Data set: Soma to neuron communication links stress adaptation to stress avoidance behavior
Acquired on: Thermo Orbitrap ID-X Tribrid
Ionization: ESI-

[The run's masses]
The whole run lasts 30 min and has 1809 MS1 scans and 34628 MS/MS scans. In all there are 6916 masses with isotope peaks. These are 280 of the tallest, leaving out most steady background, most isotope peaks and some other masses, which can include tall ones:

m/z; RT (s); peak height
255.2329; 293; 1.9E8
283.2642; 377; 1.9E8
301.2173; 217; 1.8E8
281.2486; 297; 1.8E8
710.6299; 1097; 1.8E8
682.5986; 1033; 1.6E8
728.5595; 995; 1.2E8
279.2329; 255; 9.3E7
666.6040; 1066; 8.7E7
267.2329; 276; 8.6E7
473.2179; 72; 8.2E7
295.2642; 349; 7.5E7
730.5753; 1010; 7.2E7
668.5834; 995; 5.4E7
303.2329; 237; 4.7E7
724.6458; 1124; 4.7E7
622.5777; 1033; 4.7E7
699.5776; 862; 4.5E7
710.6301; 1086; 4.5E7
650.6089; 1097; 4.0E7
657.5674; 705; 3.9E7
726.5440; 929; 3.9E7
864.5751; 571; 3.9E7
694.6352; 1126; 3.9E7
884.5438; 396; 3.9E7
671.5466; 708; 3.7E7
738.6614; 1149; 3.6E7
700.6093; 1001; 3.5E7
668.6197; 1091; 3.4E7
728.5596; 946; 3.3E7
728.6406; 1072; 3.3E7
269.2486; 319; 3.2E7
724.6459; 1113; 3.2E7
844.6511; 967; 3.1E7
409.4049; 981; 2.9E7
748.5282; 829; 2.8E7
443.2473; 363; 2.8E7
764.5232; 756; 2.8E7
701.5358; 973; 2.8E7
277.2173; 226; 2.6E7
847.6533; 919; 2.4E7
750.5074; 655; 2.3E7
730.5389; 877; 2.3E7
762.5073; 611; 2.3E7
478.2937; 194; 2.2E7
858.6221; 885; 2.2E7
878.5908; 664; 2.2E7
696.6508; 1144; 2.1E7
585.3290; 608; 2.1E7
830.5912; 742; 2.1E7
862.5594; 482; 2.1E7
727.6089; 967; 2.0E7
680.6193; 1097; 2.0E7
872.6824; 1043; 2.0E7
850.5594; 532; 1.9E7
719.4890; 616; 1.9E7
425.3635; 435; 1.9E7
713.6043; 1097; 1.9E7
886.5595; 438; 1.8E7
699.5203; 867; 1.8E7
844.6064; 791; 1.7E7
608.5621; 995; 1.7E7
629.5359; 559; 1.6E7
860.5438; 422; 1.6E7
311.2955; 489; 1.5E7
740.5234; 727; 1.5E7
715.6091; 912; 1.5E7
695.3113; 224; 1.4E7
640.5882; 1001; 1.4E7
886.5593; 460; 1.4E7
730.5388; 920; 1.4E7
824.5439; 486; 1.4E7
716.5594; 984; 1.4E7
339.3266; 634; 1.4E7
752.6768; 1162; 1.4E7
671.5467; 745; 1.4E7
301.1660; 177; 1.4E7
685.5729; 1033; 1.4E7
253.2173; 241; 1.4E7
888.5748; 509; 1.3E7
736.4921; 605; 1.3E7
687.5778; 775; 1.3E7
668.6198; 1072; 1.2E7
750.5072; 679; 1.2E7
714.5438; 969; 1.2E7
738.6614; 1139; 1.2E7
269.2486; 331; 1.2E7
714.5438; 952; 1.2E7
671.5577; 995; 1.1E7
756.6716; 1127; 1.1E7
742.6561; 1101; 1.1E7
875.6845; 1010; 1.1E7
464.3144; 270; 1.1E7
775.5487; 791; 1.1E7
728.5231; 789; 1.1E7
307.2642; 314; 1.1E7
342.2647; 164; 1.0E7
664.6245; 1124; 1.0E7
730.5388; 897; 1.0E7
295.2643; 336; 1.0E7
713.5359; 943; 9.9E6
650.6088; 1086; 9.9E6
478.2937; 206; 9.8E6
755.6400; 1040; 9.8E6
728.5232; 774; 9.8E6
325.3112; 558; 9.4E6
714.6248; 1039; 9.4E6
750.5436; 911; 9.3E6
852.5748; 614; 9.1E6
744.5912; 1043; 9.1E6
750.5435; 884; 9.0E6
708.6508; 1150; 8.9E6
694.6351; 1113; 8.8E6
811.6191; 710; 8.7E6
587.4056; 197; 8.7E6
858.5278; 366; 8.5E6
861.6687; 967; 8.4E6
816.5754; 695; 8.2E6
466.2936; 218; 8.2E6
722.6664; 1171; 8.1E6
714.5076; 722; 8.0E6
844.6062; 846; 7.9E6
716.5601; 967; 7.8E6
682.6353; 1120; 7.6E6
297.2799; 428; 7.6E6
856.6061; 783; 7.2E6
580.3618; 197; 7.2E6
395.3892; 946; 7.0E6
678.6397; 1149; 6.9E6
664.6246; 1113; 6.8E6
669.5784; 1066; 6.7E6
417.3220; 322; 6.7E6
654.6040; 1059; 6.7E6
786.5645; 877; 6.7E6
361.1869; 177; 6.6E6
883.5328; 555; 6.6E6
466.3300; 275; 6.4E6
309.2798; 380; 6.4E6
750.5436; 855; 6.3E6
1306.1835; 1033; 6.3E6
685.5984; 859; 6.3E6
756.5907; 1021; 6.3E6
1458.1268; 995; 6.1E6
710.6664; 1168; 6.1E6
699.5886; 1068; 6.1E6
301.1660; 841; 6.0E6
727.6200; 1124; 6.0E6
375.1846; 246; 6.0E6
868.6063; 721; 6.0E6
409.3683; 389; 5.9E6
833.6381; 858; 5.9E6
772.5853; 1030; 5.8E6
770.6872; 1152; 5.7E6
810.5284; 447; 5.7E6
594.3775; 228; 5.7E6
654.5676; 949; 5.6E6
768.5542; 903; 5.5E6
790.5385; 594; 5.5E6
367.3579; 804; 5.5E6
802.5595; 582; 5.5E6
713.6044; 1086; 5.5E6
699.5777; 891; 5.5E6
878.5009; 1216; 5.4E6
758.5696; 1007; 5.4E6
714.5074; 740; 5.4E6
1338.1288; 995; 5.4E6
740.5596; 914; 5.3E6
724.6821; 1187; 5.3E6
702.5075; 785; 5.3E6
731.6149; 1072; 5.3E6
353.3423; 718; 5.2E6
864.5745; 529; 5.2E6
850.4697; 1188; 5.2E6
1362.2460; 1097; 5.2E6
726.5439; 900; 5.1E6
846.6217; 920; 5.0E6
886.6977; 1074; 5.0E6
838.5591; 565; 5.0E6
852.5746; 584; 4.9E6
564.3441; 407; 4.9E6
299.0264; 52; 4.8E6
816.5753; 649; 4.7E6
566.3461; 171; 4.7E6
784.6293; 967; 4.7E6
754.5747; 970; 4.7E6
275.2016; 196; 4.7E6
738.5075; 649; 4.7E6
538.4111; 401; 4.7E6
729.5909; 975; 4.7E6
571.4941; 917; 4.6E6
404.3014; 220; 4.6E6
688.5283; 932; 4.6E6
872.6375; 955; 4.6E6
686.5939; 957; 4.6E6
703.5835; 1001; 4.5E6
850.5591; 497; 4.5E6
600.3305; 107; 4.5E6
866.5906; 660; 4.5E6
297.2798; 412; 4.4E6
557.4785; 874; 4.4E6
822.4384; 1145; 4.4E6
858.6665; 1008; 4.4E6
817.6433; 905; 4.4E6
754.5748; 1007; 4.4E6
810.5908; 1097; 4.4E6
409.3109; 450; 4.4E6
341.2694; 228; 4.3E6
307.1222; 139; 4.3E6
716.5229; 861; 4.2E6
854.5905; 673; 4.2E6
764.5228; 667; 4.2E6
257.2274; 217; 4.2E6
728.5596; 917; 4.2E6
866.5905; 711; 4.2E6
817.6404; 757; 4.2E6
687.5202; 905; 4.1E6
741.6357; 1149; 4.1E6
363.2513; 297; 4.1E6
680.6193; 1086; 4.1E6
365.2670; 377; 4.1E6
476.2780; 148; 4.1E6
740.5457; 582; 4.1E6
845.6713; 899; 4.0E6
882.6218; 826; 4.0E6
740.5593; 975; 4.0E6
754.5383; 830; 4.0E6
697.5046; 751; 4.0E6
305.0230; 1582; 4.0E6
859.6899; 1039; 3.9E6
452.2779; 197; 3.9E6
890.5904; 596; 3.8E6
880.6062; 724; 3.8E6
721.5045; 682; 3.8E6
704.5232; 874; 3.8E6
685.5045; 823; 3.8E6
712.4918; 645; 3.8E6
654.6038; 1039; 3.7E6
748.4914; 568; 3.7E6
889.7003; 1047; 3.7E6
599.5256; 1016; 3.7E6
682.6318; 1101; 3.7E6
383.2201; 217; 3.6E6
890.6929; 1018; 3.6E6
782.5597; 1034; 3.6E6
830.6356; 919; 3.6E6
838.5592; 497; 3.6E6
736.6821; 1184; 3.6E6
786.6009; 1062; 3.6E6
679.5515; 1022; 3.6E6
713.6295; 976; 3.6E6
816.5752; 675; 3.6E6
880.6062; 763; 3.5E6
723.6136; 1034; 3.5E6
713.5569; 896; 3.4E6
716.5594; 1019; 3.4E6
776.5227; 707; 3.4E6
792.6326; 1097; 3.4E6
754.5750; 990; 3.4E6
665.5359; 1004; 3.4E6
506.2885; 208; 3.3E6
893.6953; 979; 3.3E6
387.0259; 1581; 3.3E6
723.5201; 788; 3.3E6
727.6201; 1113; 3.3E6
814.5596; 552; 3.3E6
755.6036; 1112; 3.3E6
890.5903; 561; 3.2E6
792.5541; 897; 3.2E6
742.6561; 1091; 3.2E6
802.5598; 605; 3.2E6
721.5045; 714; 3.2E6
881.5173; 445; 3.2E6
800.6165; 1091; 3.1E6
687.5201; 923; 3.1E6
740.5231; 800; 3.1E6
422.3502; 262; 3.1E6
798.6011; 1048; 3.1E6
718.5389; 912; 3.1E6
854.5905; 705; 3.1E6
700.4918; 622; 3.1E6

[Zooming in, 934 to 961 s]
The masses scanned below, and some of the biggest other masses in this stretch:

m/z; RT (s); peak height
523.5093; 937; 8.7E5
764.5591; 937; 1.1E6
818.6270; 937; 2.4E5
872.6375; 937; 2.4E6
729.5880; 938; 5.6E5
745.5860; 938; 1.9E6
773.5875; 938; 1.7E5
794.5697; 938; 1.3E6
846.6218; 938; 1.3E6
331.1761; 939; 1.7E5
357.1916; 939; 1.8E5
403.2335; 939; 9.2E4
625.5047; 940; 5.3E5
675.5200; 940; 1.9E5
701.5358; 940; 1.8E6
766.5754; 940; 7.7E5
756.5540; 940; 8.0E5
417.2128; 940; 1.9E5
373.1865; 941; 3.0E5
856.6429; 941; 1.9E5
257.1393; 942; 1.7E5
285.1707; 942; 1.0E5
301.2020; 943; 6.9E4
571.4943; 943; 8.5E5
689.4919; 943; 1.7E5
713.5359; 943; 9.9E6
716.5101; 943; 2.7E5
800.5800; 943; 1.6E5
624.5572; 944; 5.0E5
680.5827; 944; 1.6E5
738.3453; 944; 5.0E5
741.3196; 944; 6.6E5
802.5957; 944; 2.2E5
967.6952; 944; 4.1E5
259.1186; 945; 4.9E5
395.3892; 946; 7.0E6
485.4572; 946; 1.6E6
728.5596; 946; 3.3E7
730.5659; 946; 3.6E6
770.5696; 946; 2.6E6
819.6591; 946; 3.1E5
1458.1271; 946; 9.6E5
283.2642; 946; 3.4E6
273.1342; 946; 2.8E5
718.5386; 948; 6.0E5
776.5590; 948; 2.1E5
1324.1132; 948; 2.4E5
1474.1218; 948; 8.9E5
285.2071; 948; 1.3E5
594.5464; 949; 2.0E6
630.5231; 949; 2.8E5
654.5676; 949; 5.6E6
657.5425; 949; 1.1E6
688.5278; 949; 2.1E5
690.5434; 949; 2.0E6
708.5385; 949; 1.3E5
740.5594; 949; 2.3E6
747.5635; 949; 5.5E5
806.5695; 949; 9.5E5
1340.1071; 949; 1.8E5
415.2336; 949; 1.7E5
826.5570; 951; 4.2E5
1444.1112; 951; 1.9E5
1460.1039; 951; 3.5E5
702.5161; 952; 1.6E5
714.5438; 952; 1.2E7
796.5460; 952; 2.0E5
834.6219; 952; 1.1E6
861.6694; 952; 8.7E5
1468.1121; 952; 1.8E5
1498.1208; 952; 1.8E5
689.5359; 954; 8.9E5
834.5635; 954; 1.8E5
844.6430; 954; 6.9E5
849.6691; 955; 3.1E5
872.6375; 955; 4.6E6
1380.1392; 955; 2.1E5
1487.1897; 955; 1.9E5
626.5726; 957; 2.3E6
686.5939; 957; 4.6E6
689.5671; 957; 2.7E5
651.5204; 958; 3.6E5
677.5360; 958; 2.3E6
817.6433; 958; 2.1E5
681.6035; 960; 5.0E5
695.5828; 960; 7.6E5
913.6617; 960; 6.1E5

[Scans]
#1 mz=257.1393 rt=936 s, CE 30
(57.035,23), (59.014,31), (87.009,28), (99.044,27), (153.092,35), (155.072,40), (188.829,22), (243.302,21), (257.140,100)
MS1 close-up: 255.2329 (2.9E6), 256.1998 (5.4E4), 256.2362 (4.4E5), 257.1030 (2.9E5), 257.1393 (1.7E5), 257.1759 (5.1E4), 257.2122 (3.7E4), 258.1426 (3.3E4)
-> Composition C13H21O5-; not identified further. (p = 0.99).
Annotated peaks: 57.035 = C3H5O-; 59.014 = C2H3O2-; 87.009 = C3H3O3-; 99.044 = C5H7O2-; 153.092 = C9H13O2-; 155.072 = C8H11O3-; 257.140 = C13H21O5- (precursor)

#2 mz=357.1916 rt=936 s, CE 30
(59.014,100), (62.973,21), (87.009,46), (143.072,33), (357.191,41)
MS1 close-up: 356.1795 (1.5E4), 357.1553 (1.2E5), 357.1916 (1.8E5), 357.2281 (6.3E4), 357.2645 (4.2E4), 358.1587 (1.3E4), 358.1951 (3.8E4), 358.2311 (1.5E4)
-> Composition C18H29O7-; not identified further. (p = 0.95).
Annotated peaks: 59.014 = C2H3O2-; 87.009 = C3H3O3-; 143.072 = C7H11O3-; 357.191 = C18H29O7- (precursor)

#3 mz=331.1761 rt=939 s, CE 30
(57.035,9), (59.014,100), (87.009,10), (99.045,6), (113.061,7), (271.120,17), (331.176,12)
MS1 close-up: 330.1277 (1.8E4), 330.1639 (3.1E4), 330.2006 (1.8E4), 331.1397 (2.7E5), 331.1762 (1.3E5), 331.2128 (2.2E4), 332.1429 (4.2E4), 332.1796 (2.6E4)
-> Composition C16H27O7-; not identified further. (p = 0.98).
Annotated peaks: 57.035 = C3H5O-; 59.014 = C2H3O2-; 87.009 = C3H3O3-; 99.045 = C5H7O2-; 113.061 = C6H9O2-; 271.120 = C13H19O6-; 331.176 = C16H27O7- (precursor)

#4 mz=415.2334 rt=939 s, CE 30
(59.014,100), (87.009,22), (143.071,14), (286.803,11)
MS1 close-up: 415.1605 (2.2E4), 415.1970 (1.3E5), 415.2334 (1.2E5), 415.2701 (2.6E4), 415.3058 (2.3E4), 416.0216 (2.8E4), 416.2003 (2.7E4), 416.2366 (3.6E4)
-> Composition C21H35O8-; not identified further. (p = 0.98).
Annotated peaks: 59.014 = C2H3O2-; 87.009 = C3H3O3-; 143.071 = C7H11O3-

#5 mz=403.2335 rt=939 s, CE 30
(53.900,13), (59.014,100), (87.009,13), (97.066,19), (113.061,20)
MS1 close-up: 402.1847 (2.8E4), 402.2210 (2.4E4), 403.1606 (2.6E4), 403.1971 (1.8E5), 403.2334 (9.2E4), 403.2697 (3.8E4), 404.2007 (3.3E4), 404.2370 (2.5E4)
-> Composition C20H35O8-; not identified further. (p = 0.98).
Annotated peaks: 59.014 = C2H3O2-; 87.009 = C3H3O3-; 97.066 = C6H9O-; 113.061 = C6H9O2-

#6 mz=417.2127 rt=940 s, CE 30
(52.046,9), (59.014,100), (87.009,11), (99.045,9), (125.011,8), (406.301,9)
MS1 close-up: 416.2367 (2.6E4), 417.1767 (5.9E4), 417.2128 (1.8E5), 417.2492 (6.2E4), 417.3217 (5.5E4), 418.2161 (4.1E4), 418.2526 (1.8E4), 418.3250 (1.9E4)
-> Composition C20H33O9-; not identified further. (p = 0.97).
Annotated peaks: 59.014 = C2H3O2-; 87.009 = C3H3O3-; 99.045 = C5H7O2-

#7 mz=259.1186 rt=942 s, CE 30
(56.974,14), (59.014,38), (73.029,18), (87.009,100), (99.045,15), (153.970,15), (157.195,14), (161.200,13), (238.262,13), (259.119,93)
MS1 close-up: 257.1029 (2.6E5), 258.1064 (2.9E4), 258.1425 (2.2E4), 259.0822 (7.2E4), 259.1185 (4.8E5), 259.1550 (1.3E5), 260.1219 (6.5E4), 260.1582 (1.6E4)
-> Composition C12H19O6-; not identified further. Possibly formed in the source. (p = 0.99).
Annotated peaks: 59.014 = C2H3O2-; 73.029 = C3H5O2-; 87.009 = C3H3O3-; 99.045 = C5H7O2-; 259.119 = C12H19O6- (precursor)

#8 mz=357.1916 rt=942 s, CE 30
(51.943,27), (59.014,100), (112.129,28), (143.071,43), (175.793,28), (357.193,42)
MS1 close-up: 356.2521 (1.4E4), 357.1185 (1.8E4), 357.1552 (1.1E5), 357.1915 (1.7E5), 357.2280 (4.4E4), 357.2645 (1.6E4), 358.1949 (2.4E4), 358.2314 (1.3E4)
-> Composition C18H29O7-; not identified further. (p = 0.91).
Annotated peaks: 59.014 = C2H3O2-; 143.071 = C7H11O3-; 357.193 = C18H29O7- (precursor)

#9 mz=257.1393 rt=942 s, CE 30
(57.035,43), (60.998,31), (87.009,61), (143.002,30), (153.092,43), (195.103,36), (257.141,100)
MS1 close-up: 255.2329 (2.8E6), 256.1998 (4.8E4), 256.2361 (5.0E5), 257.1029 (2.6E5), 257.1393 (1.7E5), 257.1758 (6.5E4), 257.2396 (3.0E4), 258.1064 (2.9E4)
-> Composition C13H21O5-; not identified further. (p = 0.93).
Annotated peaks: 57.035 = C3H5O-; 87.009 = C3H3O3-; 153.092 = C9H13O2-; 195.103 = C11H15O3-; 257.141 = C13H21O5- (precursor)

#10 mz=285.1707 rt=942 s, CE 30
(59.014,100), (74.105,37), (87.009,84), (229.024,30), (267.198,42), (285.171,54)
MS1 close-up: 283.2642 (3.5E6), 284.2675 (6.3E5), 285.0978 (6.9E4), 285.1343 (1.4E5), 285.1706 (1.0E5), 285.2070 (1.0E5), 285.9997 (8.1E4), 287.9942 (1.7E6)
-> Composition C15H25O5-; not identified further. (p = 0.91).
Annotated peaks: 59.014 = C2H3O2-; 87.009 = C3H3O3-; 285.171 = C15H25O5- (precursor)

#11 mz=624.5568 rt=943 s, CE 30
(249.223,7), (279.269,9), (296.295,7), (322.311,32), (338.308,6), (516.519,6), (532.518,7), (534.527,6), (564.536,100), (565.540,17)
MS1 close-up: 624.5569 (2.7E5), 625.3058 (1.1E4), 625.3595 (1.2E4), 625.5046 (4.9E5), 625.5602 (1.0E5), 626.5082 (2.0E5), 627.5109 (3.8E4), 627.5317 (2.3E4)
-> Likely formula C36H71NO3 ([M+CH3COO]-, ion C38H74NO5-). (p = 0.99).
Annotated peaks: 249.223 = C17H29O-; 279.269 = C19H35O-; 296.295 = C19H38NO-; 322.311 = C21H40NO-; 338.308 = C21H40NO2-; 534.527 = C35H68NO2-; 564.536 = C36H70NO3-

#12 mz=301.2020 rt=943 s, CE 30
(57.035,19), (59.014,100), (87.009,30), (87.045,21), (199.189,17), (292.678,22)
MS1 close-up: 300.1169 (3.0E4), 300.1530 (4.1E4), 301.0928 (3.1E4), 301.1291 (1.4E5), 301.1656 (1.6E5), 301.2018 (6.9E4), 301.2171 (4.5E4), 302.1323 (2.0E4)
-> Composition C16H29O5-; not identified further. (p = 0.98).
Annotated peaks: 57.035 = C3H5O-; 59.014 = C2H3O2-; 87.009 = C3H3O3-; 87.045 = C4H7O2-

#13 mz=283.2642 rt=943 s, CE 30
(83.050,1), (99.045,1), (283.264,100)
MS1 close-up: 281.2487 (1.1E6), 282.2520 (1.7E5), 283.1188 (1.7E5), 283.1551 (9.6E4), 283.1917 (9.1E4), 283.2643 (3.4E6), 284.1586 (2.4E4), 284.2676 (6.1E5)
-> Likely formula C18H36O2 ([M-H]-, ion C18H35O2-). (p = 0.98).
Annotated peaks: 83.050 = C5H7O-; 99.045 = C5H7O2-; 283.264 = C18H35O2- (precursor)

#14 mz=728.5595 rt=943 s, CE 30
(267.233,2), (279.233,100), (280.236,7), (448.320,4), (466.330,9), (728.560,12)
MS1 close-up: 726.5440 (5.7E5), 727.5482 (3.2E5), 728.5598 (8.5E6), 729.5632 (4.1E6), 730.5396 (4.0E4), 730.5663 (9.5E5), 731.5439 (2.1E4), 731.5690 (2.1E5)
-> A weak lead: PE O-36:2, C41H80NO7P, [M-H]-. (p = 0.50).
Annotated peaks: 279.233 = C18H31O2-; 448.320 = C23H47NO5P-; 466.330 = C23H49NO6P-; 728.560 = C41H79NO7P- (precursor)

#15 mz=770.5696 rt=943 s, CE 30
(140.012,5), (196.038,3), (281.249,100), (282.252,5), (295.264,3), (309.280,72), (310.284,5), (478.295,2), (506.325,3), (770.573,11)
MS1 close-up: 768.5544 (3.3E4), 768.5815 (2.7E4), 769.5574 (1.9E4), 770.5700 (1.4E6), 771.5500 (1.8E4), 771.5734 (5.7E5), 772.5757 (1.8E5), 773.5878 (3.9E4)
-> PE 18:1_20:1, C43H82NO8P, [M-H]-; phosphatidylethanolamine by its class-specific fragments.
Annotated peaks: 140.012 = C2H7NO4P-; 281.249 = C18H33O2-; 309.280 = C20H37O2-; 770.573 = C43H81NO8P- (precursor)

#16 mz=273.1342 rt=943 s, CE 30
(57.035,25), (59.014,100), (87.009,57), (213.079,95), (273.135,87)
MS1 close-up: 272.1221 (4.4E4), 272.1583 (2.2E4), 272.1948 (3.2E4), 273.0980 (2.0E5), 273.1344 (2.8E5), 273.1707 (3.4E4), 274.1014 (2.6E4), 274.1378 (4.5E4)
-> Composition C13H21O6-; not identified further. (p = 1.00).
Annotated peaks: 57.035 = C3H5O-; 59.014 = C2H3O2-; 87.009 = C3H3O3-; 273.135 = C13H21O6- (precursor)

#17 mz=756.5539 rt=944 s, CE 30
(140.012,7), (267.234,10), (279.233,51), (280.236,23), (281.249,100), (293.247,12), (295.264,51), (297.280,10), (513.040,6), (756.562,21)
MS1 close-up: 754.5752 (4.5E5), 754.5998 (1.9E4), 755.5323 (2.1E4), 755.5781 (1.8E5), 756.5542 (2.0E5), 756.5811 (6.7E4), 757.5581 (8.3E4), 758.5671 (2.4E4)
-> PE 18:1_19:1, C42H80NO8P, [M-H]-; phosphatidylethanolamine by its class-specific fragments.
Annotated peaks: 140.012 = C2H7NO4P-; 267.234 = C17H31O2-; 279.233 = C18H31O2-; 281.249 = C18H33O2-; 295.264 = C19H35O2-; 297.280 = C19H37O2-; 756.562 = C42H79NO8P- (precursor)

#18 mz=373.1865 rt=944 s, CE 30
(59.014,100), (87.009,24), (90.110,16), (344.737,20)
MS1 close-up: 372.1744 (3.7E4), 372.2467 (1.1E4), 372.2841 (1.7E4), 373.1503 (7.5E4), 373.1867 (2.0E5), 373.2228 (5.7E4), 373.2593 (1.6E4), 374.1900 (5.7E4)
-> Composition C18H29O8-; not identified further. (p = 0.91).
Annotated peaks: 59.014 = C2H3O2-; 87.009 = C3H3O3-

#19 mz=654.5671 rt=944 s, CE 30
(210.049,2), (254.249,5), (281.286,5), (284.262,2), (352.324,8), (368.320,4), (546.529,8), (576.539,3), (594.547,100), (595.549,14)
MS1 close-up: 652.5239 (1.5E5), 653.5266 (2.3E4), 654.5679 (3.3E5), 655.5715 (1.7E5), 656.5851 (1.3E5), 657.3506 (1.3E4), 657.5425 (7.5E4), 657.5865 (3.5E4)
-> Composition C39H76NO6-; not identified further. (p = 0.99).
Annotated peaks: 254.249 = C16H32NO-; 594.547 = C37H72NO4-

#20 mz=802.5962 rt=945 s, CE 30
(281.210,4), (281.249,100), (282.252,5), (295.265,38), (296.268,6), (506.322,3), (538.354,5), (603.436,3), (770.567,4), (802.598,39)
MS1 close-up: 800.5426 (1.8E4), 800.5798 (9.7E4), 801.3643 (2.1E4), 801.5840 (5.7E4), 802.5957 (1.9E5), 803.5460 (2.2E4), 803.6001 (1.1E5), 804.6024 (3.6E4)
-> Probably PS O-38:1, C44H86NO9P, as [M-H]-. (p = 0.70).
Annotated peaks: 281.249 = C18H33O2-; 295.265 = C19H35O2-; 802.598 = C44H85NO9P- (precursor)

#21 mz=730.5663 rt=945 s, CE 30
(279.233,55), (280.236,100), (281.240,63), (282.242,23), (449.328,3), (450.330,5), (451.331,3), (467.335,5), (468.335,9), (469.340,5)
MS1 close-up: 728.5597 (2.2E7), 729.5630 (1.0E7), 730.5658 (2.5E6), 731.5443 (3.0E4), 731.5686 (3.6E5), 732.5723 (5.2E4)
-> Composition C41H79NO7P-; not identified further. The selected precursor is its M+2 isotope peak.

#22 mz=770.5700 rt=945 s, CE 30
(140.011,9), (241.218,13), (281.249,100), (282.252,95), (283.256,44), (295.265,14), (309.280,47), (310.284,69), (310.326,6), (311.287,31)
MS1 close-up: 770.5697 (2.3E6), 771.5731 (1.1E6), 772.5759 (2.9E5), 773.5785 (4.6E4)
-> Fragments are those of a phosphatidylethanolamine. Mass fits PE 18:1_20:1, C43H82NO8P, as [M-H]-.
Annotated peaks: 140.011 = C2H7NO4P-; 241.218 = C15H29O2-; 281.249 = C18H33O2-; 295.265 = C19H35O2-; 309.280 = C20H37O2-

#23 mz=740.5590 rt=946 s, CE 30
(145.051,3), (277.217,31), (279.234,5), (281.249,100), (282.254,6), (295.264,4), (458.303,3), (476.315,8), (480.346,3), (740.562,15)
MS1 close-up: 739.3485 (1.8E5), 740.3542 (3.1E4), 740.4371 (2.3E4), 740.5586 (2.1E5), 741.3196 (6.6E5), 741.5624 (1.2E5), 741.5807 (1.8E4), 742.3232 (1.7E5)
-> Tentative composition C42H79NO7P-.
Annotated peaks: 277.217 = C18H29O2-; 281.249 = C18H33O2-; 476.315 = C24H47NO6P-; 740.562 = C42H79NO7P- (precursor)

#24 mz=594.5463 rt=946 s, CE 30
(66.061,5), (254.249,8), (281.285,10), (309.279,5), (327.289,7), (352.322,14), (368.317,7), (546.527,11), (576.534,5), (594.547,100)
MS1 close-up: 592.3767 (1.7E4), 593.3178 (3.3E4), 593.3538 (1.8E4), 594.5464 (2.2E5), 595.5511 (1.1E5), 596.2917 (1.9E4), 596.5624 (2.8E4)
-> Comes out with scan 19, and together they fit one molecule, C37H73NO4, as [M+CH3COO]- there and [M-H]- here. [M-H]- of Cer 37:1;O3, C37H73NO4. (p = 0.90).
Annotated peaks: 254.249 = C16H32NO-; 281.285 = C19H37O-; 309.279 = C20H37O2-; 352.322 = C22H42NO2-; 368.317 = C22H42NO3-; 594.547 = C37H72NO4- (precursor)

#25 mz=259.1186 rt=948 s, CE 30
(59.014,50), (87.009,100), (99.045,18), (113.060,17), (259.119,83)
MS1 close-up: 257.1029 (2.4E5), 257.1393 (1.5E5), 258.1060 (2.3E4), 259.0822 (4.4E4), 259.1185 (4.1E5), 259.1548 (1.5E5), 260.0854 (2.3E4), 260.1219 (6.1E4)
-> Composition C12H19O6-; not identified further. (p = 0.99).
Annotated peaks: 59.014 = C2H3O2-; 87.009 = C3H3O3-; 99.045 = C5H7O2-; 113.060 = C6H9O2-; 259.119 = C12H19O6- (precursor)

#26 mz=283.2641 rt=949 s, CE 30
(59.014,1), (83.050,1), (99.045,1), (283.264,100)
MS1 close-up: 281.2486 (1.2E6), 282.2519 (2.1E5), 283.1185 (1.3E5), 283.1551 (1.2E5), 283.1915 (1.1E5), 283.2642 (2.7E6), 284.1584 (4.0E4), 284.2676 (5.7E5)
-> Composition C18H35O2-; not identified further. Possibly formed in the source. (p = 0.99).
Annotated peaks: 59.014 = C2H3O2-; 83.050 = C5H7O-; 99.045 = C5H7O2-; 283.264 = C18H35O2- (precursor)

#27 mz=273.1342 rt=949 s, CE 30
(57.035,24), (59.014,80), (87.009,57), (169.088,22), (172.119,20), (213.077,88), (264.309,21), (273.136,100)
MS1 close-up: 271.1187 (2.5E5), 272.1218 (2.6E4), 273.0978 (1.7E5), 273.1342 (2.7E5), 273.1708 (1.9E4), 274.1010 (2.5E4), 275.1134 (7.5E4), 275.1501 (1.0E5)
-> Composition C13H21O6-; not identified further. (p = 1.00).
Annotated peaks: 57.035 = C3H5O-; 59.014 = C2H3O2-; 87.009 = C3H3O3-; 213.077 = C10H13O5-; 273.136 = C13H21O6- (precursor)

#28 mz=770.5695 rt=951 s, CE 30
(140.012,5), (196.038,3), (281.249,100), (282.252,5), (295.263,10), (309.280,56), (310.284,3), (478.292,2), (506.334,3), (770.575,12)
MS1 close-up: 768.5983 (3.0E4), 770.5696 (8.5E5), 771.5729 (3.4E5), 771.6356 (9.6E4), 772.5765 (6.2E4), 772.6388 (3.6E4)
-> phosphatidylethanolamine; PE 18:1_20:1; C43H82NO8P; [M-H]-.
Annotated peaks: 140.012 = C2H7NO4P-; 281.249 = C18H33O2-; 309.280 = C20H37O2-; 770.575 = C43H81NO8P- (precursor)

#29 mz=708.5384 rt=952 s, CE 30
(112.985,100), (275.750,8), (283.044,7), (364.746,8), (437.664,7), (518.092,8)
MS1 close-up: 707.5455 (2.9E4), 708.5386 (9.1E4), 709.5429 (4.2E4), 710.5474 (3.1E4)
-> Comes out with scan 24, and the two masses fit one molecule, C37H73NO4, as [M-H]- there and [M+CF3COO]- here. A weak lead: Cer 37:1;O3, C37H73NO4, [M+CF3COO]-. This ion alone may not settle the call. (p = 0.63).
Annotated peaks: 112.985 = C2F3O2-; 283.044 = C10H10F3O6-

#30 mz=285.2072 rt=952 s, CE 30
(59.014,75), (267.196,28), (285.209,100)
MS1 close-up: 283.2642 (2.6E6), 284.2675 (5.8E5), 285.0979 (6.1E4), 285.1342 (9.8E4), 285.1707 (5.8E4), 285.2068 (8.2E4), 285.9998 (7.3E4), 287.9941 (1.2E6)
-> Composition C16H29O4-; not identified further. (p = 0.99).
Annotated peaks: 59.014 = C2H3O2-; 267.196 = C16H27O3-; 285.209 = C16H29O4- (precursor)

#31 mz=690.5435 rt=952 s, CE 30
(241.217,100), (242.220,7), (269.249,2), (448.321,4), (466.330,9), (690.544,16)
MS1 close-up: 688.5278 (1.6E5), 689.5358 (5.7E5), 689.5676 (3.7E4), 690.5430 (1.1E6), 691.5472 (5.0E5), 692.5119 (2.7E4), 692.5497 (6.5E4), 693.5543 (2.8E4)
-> Composition C38H77NO7P-; not identified further. (p = 1.00). Class: Glycerophospholipids.
Annotated peaks: 241.217 = C15H29O2-; 448.321 = C23H47NO5P-; 466.330 = C23H49NO6P-; 690.544 = C38H77NO7P- (precursor)

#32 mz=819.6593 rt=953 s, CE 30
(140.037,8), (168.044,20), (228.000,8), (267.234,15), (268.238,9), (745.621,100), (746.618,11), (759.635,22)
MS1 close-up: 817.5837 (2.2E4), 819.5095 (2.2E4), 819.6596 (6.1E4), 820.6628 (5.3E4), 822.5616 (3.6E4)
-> Lipid: SM 39:0;O2 (C44H91N2O6P, [M+HCOO]-).
Annotated peaks: 168.044 = C4H11NO4P-

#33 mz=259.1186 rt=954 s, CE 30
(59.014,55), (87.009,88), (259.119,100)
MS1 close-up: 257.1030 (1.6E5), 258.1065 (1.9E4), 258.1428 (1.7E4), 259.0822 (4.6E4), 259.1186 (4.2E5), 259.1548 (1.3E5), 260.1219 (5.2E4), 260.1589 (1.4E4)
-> Composition C12H19O6-; not identified further. (p = 0.98).
Annotated peaks: 59.014 = C2H3O2-; 87.009 = C3H3O3-; 259.119 = C12H19O6- (precursor)

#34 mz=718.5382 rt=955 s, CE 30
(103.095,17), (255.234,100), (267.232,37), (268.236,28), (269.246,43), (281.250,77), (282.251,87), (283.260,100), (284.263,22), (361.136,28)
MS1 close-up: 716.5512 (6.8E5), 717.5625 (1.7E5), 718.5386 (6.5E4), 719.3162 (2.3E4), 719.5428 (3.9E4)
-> Composition C39H77NO8P-; not identified further.

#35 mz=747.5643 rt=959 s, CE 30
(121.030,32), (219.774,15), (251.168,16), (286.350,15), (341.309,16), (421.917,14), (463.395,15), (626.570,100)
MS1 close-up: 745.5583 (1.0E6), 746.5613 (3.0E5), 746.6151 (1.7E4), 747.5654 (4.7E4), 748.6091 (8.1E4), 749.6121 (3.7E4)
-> Tentative composition C40H80N2O8P-.

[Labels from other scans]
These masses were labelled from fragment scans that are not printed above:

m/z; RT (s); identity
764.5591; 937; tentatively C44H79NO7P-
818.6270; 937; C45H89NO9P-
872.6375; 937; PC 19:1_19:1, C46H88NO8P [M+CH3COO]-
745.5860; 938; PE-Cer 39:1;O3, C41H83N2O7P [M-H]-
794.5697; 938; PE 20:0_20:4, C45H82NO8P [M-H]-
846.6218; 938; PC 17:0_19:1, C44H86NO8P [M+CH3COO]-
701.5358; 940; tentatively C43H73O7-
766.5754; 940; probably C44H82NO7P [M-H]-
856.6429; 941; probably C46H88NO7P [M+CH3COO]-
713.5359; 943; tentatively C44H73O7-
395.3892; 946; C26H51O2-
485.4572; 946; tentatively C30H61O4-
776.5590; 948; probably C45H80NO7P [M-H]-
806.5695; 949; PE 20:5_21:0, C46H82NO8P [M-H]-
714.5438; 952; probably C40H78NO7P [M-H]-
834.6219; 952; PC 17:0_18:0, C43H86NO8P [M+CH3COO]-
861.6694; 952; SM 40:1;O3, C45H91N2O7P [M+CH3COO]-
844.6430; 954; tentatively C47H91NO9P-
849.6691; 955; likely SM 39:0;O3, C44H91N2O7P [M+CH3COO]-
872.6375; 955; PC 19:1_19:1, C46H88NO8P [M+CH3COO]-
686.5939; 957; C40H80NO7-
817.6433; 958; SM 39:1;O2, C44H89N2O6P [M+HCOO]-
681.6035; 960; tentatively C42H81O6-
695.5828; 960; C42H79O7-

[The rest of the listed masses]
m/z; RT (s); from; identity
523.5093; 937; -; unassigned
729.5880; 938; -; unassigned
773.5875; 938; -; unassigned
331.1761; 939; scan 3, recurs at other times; C16H27O7- (perhaps background, or a peak's tail)
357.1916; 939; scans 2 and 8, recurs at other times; C18H29O7- (perhaps background, or a peak's tail)
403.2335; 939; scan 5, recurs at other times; C20H35O8- (perhaps background, or a peak's tail)
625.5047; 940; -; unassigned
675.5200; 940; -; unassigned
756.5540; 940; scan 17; PE 18:1_19:1, C42H80NO8P [M-H]-
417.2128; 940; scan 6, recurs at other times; C20H33O9- (perhaps background, or a peak's tail)
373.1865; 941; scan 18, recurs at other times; C18H29O8- (perhaps background, or a peak's tail)
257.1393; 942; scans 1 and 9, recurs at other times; C13H21O5- (perhaps background, or a peak's tail)
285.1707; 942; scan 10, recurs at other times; C15H25O5- (perhaps background, or a peak's tail)
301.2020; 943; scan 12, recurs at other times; C16H29O5- (perhaps background, or a peak's tail)
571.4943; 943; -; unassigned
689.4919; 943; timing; probably [M+Cl]- of the molecule that gives 713.5359 (tentatively C42H70O5)
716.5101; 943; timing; probably [M+NO3]- of the molecule that gives 713.5359 (tentatively C42H70O5)
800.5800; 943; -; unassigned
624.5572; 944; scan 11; probably C36H71NO3 [M+CH3COO]-
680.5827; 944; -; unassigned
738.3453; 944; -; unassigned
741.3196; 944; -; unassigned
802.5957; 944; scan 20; likely PS O-38:1, C44H86NO9P [M-H]-
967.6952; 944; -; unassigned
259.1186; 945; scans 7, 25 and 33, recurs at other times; C12H19O6- (perhaps background, or a peak's tail)
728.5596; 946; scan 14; tentatively PE O-36:2, C41H80NO7P [M-H]-
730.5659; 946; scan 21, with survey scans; probably an isotope peak of 728.5596
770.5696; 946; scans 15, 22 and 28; PE 18:1_20:1, C43H82NO8P [M-H]-
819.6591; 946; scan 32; SM 39:0;O2, C44H91N2O6P [M+HCOO]-
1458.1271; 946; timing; probably [2M-H]- of the molecule that gives 728.5596 (tentatively PE O-36:2)
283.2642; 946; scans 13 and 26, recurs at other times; probably C18H36O2 [M-H]- (perhaps background, or a peak's tail)
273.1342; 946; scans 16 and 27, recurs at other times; C13H21O6- (perhaps background, or a peak's tail)
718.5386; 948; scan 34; probably C39H77NO8P-
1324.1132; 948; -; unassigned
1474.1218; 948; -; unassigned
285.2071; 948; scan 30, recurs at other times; C16H29O4- (perhaps background, or a peak's tail)
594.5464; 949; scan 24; Cer 37:1;O3, C37H73NO4 [M-H]-
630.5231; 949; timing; probably [M+Cl]- of the molecule that gives 594.5464 (Cer 37:1;O3)
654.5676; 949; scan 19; C39H76NO6-
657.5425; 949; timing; probably [M+NO3]- of the molecule that gives 594.5464 (Cer 37:1;O3)
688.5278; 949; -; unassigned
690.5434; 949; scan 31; C38H77NO7P-
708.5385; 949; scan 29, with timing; probably [M+CF3COO]- of the molecule that gives 594.5464 (Cer 37:1;O3)
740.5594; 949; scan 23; tentatively C42H79NO7P-
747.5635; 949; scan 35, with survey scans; probably an isotope peak of 744.5544, and not the ion that its scan alone suggests
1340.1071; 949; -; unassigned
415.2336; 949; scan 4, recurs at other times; C21H35O8- (perhaps background, or a peak's tail)
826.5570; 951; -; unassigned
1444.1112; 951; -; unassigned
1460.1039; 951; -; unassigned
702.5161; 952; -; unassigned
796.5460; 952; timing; probably [M-H+CH3COONa]- of the molecule that gives 714.5438 (C40H78NO7P)
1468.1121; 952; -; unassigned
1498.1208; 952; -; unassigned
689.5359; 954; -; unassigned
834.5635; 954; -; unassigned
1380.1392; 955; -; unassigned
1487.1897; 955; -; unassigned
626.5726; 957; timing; probably [M-H]- of the molecule that gives 686.5939 (C38H77NO5)
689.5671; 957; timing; probably [M+NO3]- of the molecule that gives 686.5939 (C38H77NO5)
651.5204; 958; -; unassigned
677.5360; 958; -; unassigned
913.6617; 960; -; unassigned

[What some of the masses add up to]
- At 943 s, 3 masses probably come from one molecule, C42H70O5: 713.5359 [M+CH3COO]-, 689.4919 [M+Cl]- and 716.5101 [M+NO3]-.
- At 946 s, 2 masses probably come from one molecule, tentatively PE O-36:2 (C41H80NO7P): 728.5596 [M-H]- and 1458.1271 [2M-H]-.
- At 949 s, 4 masses probably come from one molecule, Cer 37:1;O3 (C37H73NO4): 594.5464 [M-H]-, 630.5231 [M+Cl]-, 657.5425 [M+NO3]- and 708.5385 [M+CF3COO]-.
- At 952 s, 2 masses probably come from one molecule, C40H78NO7P: 714.5438 [M-H]- and 796.5460 [M-H+CH3COONa]-.
- At 957 s, 3 masses probably come from one molecule, C38H77NO5: 686.5939 [M+CH3COO]-, 626.5726 [M-H]- and 689.5671 [M+NO3]-.